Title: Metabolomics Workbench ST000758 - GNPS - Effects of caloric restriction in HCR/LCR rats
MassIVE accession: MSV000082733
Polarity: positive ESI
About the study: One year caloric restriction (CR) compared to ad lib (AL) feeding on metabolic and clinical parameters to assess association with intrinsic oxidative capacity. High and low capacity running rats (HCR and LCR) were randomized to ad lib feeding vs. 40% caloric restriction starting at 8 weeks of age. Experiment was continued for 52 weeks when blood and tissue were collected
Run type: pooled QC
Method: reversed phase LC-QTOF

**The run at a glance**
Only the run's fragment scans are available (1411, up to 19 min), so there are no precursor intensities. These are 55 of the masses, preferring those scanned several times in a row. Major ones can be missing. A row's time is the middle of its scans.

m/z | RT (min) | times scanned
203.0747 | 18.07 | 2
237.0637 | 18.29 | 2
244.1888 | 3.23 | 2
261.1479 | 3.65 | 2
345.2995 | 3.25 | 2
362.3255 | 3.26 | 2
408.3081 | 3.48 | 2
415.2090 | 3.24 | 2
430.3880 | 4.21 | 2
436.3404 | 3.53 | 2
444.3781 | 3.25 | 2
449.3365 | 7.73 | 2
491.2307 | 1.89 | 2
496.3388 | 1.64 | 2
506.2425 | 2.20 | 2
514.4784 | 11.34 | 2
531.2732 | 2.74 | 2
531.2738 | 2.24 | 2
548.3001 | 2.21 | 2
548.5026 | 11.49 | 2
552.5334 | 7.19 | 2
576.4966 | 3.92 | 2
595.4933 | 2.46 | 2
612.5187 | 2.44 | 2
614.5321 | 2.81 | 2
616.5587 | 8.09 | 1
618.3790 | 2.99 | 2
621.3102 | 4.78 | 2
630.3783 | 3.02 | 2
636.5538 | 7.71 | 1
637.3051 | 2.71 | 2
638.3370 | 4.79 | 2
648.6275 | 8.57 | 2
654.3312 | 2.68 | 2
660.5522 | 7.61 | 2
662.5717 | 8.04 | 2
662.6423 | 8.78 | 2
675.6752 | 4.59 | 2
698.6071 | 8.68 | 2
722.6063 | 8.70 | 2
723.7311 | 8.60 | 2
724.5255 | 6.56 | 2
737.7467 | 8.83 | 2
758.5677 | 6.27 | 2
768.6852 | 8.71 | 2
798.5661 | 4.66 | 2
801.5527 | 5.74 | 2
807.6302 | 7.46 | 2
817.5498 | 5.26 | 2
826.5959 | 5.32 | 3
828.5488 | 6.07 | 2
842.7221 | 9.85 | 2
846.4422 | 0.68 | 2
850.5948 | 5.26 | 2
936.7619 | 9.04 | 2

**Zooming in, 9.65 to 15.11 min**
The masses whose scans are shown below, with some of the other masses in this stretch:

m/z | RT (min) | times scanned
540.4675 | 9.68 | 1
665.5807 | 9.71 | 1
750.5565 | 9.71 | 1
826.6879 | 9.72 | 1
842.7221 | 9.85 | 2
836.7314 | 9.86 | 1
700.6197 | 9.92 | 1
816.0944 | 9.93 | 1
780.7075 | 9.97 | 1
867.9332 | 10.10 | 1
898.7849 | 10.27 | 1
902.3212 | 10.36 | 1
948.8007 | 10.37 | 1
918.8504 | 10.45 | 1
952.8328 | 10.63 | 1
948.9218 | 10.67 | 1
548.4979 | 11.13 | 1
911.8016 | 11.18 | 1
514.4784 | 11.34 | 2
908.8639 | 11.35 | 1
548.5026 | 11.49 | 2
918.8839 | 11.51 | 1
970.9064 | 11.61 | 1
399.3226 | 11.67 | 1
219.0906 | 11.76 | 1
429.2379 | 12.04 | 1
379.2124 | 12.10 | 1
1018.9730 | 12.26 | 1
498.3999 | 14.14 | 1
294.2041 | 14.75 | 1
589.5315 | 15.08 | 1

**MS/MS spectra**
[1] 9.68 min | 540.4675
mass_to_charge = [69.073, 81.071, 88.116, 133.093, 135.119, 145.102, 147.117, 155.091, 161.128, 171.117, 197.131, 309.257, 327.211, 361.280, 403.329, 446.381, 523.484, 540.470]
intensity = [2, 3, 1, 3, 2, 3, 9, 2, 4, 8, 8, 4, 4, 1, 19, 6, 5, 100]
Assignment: Fragments with one fitting formula: 171.117 C13H15+, 147.117 C11H15+, 145.102 C11H13+, 81.071 C6H9+. No formula scored well. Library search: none.

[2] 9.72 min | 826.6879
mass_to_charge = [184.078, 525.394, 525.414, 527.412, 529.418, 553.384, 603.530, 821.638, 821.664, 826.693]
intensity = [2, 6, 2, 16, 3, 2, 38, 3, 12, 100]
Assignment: Best ion formula, uncertain: C50H93NNaO6+. This ion alone may not settle the call.
Peaks:
- m/z 826.693 C50H93NNaO6+ (precursor)
- m/z 603.530 C37H72NaO4+
- m/z 525.394 C32H54NaO4+

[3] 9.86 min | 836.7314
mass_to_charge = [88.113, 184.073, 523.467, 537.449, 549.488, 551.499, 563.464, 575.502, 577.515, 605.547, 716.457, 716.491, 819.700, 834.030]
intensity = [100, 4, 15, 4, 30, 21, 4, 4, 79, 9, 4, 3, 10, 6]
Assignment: Best ion formula, uncertain: C51H98NO7+. This spectrum alone may not be enough to confirm it.

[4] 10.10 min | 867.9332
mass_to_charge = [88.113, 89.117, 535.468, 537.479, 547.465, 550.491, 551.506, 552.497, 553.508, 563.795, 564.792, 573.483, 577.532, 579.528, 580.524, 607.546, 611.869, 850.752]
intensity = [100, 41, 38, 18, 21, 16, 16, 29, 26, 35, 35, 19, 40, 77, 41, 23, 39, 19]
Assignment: Fragments with one fitting formula: 88.113 C5H14N+. No formula scored well. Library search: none.

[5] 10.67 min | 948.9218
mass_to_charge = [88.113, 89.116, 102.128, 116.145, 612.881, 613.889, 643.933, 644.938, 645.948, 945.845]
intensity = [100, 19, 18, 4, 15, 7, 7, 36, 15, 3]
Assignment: Fragments with one fitting formula: 102.128 C6H16N+, 88.113 C5H14N+. No formula scored well. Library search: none.

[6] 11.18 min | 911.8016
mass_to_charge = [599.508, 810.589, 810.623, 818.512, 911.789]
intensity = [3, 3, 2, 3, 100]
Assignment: The ion is C57H108NaO6+. This ion alone may not settle the call.

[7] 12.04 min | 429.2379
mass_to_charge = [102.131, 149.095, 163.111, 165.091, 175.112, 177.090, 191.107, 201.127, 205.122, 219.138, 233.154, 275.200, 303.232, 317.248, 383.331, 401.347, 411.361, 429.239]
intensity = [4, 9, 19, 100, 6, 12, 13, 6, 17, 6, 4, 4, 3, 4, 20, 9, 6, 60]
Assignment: Ranked ion formulas (unconfirmed): C24H33N2O5+ 0.23; C22H38O6P+ 0.12. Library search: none.

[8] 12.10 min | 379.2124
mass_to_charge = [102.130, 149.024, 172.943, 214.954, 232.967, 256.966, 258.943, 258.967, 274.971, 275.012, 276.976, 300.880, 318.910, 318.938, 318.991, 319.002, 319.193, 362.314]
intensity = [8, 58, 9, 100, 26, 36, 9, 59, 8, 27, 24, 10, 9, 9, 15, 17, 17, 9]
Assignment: Mass differences fit C2H4O2 to 319.193. No formula scored well. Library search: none.

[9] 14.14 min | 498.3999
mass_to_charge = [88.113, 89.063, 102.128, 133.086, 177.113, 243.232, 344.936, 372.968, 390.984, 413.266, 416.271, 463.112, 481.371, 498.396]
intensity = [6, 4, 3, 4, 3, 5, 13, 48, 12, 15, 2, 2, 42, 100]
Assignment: Fragments with one fitting formula: 102.128 C6H16N+, 88.113 C5H14N+. No formula scored well. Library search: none.

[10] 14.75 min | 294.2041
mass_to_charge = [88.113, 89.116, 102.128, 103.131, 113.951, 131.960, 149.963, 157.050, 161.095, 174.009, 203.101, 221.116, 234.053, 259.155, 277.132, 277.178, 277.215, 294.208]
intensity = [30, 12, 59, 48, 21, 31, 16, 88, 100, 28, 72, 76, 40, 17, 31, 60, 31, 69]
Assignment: Mass differences fit NH3 to 277.178. Fragments with one fitting formula: 102.128 C6H16N+, 88.113 C5H14N+. No formula scored well. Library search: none.

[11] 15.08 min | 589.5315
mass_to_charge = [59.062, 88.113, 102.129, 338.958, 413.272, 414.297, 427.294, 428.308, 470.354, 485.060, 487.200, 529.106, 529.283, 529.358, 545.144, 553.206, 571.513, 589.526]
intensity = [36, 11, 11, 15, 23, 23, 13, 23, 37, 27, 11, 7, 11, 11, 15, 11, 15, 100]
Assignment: Fragments with one fitting formula: 88.113 C5H14N+. No formula scored well. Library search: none.

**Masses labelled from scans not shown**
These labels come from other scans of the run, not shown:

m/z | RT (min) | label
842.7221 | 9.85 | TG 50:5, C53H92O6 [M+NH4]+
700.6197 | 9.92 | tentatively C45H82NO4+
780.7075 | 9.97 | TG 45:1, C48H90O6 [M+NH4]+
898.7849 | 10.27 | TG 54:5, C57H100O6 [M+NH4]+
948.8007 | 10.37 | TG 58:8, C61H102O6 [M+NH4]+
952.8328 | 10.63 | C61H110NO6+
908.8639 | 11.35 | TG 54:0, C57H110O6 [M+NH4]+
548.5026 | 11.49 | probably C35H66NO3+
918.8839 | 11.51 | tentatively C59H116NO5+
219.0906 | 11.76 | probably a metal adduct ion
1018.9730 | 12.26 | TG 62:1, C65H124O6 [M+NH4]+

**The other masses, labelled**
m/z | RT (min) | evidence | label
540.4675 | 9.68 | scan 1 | not assigned
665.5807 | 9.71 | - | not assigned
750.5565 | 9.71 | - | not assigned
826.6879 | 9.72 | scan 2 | tentatively C50H93NNaO6+
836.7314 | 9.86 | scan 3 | tentatively C51H98NO7+
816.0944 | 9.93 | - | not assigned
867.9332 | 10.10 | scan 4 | not assigned
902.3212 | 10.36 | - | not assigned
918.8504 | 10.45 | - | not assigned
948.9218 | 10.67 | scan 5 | not assigned
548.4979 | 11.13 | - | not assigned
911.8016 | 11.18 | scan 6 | probably C57H108NaO6+
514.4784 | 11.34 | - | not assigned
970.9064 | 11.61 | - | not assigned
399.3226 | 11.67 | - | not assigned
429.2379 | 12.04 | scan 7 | not assigned
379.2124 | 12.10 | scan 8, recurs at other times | not assigned (perhaps background, or a peak's tail)
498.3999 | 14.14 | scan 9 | not assigned
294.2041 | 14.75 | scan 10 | not assigned
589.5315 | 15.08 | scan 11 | not assigned